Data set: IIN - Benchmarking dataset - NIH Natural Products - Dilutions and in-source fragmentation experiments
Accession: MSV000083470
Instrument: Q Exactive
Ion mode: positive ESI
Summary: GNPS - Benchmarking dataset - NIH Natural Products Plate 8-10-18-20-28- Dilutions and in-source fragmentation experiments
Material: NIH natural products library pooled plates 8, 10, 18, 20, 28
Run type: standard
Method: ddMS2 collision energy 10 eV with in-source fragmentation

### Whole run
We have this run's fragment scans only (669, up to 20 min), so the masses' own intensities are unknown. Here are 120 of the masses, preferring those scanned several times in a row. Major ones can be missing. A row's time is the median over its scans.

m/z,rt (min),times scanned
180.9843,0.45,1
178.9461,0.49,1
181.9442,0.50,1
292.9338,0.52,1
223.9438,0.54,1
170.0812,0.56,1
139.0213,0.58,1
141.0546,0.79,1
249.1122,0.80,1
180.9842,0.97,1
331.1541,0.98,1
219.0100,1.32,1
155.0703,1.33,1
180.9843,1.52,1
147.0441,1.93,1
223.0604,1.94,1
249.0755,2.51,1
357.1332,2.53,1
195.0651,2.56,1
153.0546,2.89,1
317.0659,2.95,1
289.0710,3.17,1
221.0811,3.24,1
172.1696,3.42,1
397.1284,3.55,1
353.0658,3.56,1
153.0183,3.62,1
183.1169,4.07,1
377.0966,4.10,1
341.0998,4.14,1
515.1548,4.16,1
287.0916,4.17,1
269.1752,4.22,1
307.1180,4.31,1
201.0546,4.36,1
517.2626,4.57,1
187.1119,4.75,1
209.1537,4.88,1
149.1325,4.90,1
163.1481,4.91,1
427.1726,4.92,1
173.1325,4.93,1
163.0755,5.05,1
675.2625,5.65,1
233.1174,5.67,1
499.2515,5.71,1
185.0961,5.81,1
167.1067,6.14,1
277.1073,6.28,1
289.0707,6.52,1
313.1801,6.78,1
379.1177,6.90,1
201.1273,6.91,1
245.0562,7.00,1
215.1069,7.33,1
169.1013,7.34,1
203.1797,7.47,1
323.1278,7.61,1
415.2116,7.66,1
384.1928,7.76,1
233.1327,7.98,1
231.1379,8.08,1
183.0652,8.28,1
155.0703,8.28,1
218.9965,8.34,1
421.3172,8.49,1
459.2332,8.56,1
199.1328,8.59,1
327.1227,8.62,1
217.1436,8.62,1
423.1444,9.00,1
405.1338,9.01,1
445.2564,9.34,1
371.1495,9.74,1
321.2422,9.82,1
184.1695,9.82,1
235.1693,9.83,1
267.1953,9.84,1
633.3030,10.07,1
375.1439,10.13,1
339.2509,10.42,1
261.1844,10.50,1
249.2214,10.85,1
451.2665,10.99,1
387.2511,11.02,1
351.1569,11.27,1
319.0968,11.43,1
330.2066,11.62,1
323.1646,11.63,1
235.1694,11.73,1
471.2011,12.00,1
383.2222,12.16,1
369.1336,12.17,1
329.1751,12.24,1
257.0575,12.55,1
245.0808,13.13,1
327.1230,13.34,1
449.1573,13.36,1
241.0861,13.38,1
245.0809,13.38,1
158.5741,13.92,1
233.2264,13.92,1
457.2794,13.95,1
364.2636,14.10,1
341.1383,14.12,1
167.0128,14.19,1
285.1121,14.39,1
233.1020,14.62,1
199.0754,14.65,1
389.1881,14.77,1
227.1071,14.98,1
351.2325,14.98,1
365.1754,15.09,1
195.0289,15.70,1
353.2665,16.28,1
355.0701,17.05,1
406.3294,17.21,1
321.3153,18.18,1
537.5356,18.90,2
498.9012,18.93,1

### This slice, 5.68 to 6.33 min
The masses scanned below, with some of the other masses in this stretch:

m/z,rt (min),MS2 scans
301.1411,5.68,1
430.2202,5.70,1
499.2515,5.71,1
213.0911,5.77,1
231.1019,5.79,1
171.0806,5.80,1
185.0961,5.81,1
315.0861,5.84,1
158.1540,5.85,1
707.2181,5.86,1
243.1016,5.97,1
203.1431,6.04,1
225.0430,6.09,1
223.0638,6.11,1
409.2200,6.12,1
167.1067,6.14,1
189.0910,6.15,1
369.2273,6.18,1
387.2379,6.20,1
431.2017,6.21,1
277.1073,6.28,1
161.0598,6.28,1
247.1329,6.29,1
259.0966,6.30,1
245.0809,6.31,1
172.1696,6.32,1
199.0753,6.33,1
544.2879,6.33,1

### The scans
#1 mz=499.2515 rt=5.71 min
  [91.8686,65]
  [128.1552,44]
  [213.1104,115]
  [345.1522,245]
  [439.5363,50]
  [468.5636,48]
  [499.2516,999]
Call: Candidate ion formulas, none certain: C23H40NaO10+, score 0.16.

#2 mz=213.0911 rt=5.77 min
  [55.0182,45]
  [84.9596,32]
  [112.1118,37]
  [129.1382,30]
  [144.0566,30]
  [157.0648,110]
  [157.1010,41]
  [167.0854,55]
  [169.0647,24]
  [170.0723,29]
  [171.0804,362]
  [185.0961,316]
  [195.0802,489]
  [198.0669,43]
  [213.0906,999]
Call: Composition C14H13O2+; not identified further.
Peak formulas, by exact mass:
55.0182: C3H3O+
157.0648: C11H9O+
157.1010: C12H13+
167.0854: C13H11+
169.0647: C12H9O+
171.0804: C12H11O+
185.0961: C13H13O+
195.0802: C14H11O+
213.0906: precursor

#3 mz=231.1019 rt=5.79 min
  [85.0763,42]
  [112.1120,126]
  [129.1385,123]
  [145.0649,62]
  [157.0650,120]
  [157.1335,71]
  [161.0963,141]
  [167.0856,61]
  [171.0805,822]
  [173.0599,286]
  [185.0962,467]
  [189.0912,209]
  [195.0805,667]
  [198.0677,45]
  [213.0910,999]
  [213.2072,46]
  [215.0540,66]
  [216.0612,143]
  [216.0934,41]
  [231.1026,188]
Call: Composition C14H15O3+; not identified further.
Structure candidates, most likely first:
8-hydroxy-3-(4-oxopentyl)-3,4-dihydroisochromen-1-one, CC(=O)CCCC1Cc2cccc(O)c2C(=O)O1 as [M+H-H2O]+ 0.28
5-[(4-hydroxyphenyl)methylidene]hept-3-ene-2,6-dione, CC(=O)C=CC(=Cc1ccc(O)cc1)C(C)=O as [M+H]+ 0.06
CC(=O)C=CC=CC1OCc2c(O)cccc21 as [M+H]+ 0.05
CC=CC=CC1Cc2cccc(O)c2C(=O)O1 as [M+H]+ (in silico) 0.04
none of these 0.57
Peak formulas, by exact mass:
145.0649: C10H9O+
157.0650: C11H9O+
161.0963: C11H13O+
167.0856: C13H11+
171.0805: C12H11O+
173.0599: C11H9O2+
185.0962: C13H13O+
189.0912: C12H13O2+
195.0805: C14H11O+
213.0910: C14H13O2+
231.1026: precursor

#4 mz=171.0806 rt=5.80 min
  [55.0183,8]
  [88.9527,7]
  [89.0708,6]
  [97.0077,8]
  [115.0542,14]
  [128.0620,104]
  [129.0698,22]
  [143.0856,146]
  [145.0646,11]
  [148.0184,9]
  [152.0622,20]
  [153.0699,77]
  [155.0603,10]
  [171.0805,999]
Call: Composition C12H11O+; not identified further.
Peak formulas, by exact mass:
55.0183: C3H3O+
115.0542: C9H7+
128.0620: C10H8+•
129.0698: C10H9+
143.0856: C11H11+
145.0646: C10H9O+
152.0622: C12H8+•
153.0699: C12H9+
171.0805: precursor

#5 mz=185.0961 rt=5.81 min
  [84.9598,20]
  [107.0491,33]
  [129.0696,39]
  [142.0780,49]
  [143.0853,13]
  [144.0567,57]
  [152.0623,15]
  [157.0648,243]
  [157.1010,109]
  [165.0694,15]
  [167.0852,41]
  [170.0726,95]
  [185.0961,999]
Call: Composition C13H13O+; not identified further.
Peak formulas, by exact mass:
107.0491: C7H7O+
129.0696: C10H9+
142.0780: C11H10+•
143.0853: C11H11+
144.0567: C10H8O+•
157.0648: C11H9O+
157.1010: C12H13+
167.0852: C13H11+
170.0726: C12H10O+•
185.0961: precursor

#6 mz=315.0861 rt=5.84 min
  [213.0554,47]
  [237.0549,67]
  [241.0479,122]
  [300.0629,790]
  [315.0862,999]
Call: Tentatively Ermanin, COc1ccc(-c2oc3cc(O)cc(O)c3c(=O)c2OC)cc1 or a related isomer (C17H14O6, [M+H]+). Likely class: Flavonoids.
Peak formulas, by exact mass:
213.0554: C13H9O3+
237.0549: C15H9O3+
300.0629: C16H12O6+•
315.0862: precursor

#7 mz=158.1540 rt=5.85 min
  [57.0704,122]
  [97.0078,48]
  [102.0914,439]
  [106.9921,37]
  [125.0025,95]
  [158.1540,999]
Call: C9H20NO+; most likely C9H19NO as [M+H]+. No structure assigned.
Peak formulas, by exact mass:
57.0704: C4H9+
102.0914: C5H12NO+
158.1540: precursor

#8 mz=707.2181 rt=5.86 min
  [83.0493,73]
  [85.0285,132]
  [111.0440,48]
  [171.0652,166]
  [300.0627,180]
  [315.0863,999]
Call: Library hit: Isolinariinn C; C33H38O17; [M+H]+; O=C(C)OC1C(OCC2OC(Oc3cc4oc(-c5ccc(OC)cc5)cc(=O)c4c(O)c3OC)C(O)C(O)C2O)OC(C)C(O)C1OC(C)=O. Regioisomers cannot be ruled out by MS2.
Peak formulas, by exact mass:
83.0493: C5H7O+
85.0285: C4H5O2+
111.0440: C6H7O2+
171.0652: C8H11O4+
300.0627: C16H12O6+•
315.0863: C17H15O6+

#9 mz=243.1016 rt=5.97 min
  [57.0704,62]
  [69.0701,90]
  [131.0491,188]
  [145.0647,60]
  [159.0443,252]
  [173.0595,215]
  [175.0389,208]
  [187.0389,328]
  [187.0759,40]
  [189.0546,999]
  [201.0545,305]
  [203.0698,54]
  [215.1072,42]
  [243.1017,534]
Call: Composition C15H15O3+; not identified further.
Peak formulas, by exact mass:
57.0704: C4H9+
69.0701: C5H9+
131.0491: C9H7O+
145.0647: C10H9O+
159.0443: C10H7O2+
173.0595: C11H9O2+
175.0389: C10H7O3+
187.0389: C11H7O3+
187.0759: C12H11O2+
189.0546: C11H9O3+
201.0545: C12H9O3+
203.0698: C12H11O3+
215.1072: C14H15O2+
243.1017: precursor

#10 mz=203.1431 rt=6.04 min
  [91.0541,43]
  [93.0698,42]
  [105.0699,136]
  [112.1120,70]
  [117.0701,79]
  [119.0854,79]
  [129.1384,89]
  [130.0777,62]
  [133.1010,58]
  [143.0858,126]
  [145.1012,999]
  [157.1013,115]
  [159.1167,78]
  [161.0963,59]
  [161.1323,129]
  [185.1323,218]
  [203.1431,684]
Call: Composition C14H19O+; not identified further.
Peak formulas, by exact mass:
91.0541: C7H7+
93.0698: C7H9+
105.0699: C8H9+
117.0701: C9H9+
119.0854: C9H11+
133.1010: C10H13+
143.0858: C11H11+
145.1012: C11H13+
157.1013: C12H13+
159.1167: C12H15+
161.0963: C11H13O+
161.1323: C12H17+
185.1323: C14H17+
203.1431: precursor

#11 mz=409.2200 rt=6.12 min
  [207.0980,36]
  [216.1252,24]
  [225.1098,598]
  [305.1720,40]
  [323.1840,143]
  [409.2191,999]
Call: Composition C20H34NaO7+; not identified further.
Peak formulas, by exact mass:
225.1098: C10H18NaO4+
305.1720: C16H26NaO4+
323.1840: C16H28NaO5+
409.2191: precursor

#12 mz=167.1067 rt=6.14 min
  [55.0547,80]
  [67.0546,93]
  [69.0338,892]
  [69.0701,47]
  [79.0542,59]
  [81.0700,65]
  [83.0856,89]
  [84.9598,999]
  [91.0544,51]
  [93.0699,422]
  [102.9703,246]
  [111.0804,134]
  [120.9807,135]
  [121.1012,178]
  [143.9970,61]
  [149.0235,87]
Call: Composition C10H15O2+; not identified further.
Peak formulas, by exact mass:
55.0547: C4H7+
67.0546: C5H7+
69.0338: C4H5O+
69.0701: C5H9+
79.0542: C6H7+
81.0700: C6H9+
83.0856: C6H11+
91.0544: C7H7+
93.0699: C7H9+
111.0804: C7H11O+
121.1012: C9H13+

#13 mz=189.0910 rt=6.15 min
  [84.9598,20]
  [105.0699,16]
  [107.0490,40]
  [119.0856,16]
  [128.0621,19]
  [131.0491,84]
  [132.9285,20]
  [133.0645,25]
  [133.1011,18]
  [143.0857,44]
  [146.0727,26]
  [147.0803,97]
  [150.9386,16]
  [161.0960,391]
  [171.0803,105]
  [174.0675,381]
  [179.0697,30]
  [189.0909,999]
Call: Composition C12H13O2+; not identified further.
Peak formulas, by exact mass:
105.0699: C8H9+
107.0490: C7H7O+
119.0856: C9H11+
131.0491: C9H7O+
133.0645: C9H9O+
133.1011: C10H13+
143.0857: C11H11+
147.0803: C10H11O+
161.0960: C11H13O+
171.0803: C12H11O+
174.0675: C11H10O2+•
189.0909: precursor

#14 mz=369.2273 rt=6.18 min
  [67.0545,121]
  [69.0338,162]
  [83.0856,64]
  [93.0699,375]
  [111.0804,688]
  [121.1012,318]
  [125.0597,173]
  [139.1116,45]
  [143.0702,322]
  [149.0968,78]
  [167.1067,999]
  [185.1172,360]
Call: Composition C20H33O6+; not identified further. Likely class: Carboxylic acids and derivatives.
Peak formulas, by exact mass:
67.0545: C5H7+
69.0338: C4H5O+
83.0856: C6H11+
93.0699: C7H9+
111.0804: C7H11O+
121.1012: C9H13+
125.0597: C7H9O2+
139.1116: C9H15O+
143.0702: C7H11O3+
149.0968: C10H13O+
167.1067: C10H15O2+
185.1172: C10H17O3+

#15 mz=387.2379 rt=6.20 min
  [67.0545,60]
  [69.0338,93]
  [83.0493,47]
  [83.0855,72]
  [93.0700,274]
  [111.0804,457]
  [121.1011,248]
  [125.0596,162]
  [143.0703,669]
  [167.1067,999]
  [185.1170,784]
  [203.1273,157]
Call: [M+H]+ of 2-[5-[2-[2-[5-(2-hydroxypropyl)oxolan-2-yl]propanoyloxy]propyl]oxolan-2-yl]propanoic acid (C20H34O7); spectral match. C1(C(C)C(=O)OC(C)CC2CCC(C(C)C(=O)O)O2)CCC(CC(C)O)O1.
Peak formulas, by exact mass:
67.0545: C5H7+
69.0338: C4H5O+
83.0493: C5H7O+
83.0855: C6H11+
93.0700: C7H9+
111.0804: C7H11O+
121.1011: C9H13+
125.0596: C7H9O2+
143.0703: C7H11O3+
167.1067: C10H15O2+
185.1170: C10H17O3+
203.1273: C10H19O4+

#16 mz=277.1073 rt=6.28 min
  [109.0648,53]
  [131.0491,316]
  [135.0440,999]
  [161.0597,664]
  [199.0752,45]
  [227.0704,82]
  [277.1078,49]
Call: [M+H]+ of 7,8-dihydromethysticin (C15H16O5); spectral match. COC1=CC(=O)OC(CCc2ccc3c(c2)OCO3)C1.
Peak formulas, by exact mass:
109.0648: C7H9O+
131.0491: C9H7O+
135.0440: C8H7O2+ methylenedioxybenzyl or methoxybenzoyl
161.0597: C10H9O2+
199.0752: C13H11O2+
227.0704: C14H11O3+
277.1078: precursor

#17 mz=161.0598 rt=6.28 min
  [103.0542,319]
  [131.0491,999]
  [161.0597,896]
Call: Composition C10H9O2+; not identified further. Possibly formed in the source.
Peak formulas, by exact mass:
103.0542: C8H7+
131.0491: C9H7O+
161.0597: precursor

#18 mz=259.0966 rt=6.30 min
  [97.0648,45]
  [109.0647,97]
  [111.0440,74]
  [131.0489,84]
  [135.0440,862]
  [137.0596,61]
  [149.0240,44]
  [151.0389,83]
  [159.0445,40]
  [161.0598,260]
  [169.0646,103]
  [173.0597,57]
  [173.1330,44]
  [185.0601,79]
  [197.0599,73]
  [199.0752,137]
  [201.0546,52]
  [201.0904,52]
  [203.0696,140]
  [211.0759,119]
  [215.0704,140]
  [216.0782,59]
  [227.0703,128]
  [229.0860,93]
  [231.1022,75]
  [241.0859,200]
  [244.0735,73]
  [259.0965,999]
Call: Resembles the [M+H-H2O]+ spectrum of Dihydrokavain (COC1=CC(=O)OC(CCc2ccccc2)C1, m/z 215.1067); the precursor differs by +CO2. (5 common, 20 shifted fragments) That gives C15H15O4+. The formula is firmer than the structure.
Peak formulas, by exact mass:
109.0647: C7H9O+
111.0440: C6H7O2+
135.0440: C8H7O2+
137.0596: C8H9O2+
149.0240: C8H5O3+
151.0389: C8H7O3+
159.0445: C10H7O2+
161.0598: C10H9O2+
173.0597: C11H9O2+
185.0601: C12H9O2+
197.0599: C13H9O2+
199.0752: C13H11O2+
201.0546: C12H9O3+
203.0696: C12H11O3+
211.0759: C14H11O2+
215.0704: C13H11O3+
227.0703: C14H11O3+
229.0860: C14H13O3+
231.1022: C14H15O3+
241.0859: C15H13O3+
259.0965: precursor

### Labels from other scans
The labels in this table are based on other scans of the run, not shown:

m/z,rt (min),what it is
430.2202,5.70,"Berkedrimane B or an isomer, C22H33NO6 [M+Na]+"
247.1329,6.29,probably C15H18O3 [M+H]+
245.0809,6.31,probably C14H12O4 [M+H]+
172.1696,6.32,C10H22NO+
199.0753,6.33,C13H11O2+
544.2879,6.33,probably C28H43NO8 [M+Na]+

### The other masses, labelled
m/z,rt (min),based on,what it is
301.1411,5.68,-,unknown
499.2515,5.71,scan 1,unknown
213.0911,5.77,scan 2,C14H13O2+
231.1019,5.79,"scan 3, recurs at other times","C14H15O3+ (perhaps background, or a peak's tail)"
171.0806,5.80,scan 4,C12H11O+
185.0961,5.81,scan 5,C13H13O+
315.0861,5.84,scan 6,"tentatively Ermanin or an isomer, C17H14O6 [M+H]+"
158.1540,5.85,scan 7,probably C9H19NO [M+H]+
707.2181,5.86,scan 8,"putatively Isolinariinn C or an isomer, C33H38O17 [M+H]+"
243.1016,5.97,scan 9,C15H15O3+
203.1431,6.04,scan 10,C14H19O+
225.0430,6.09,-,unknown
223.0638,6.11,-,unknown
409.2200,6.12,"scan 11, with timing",probably [M+Na]+ of the molecule that gives 387.2379 (C20H34O7)
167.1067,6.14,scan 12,C10H15O2+
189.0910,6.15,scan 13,C12H13O2+
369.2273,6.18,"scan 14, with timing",probably [M+H-H2O]+ of the molecule that gives 387.2379 (C20H34O7)
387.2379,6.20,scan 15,"putatively 2-[5-[2-[2-[5-(2-hydroxypropyl)oxolan-2-yl]propanoyloxy]propyl]oxolan-2-yl]propanoic acid, C20H34O7 [M+H]+"
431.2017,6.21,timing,probably [M+2Na-H]+ of the molecule that gives 387.2379 (C20H34O7)
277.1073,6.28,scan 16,"putatively 7,8-dihydromethysticin, C15H16O5 [M+H]+"
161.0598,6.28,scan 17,C10H9O2+
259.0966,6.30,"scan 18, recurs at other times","C15H15O4+ (perhaps background, or a peak's tail)"

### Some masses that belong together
- At 6.20 min, 4 masses probably come from one molecule, putatively 2-[5-[2-[2-[5-(2-hydroxypropyl)oxolan-2-yl]propanoyloxy]propyl]oxolan-2-yl]propanoic acid (C20H34O7): 387.2379 [M+H]+, 409.2200 [M+Na]+, 369.2273 [M+H-H2O]+ and 431.2017 [M+2Na-H]+.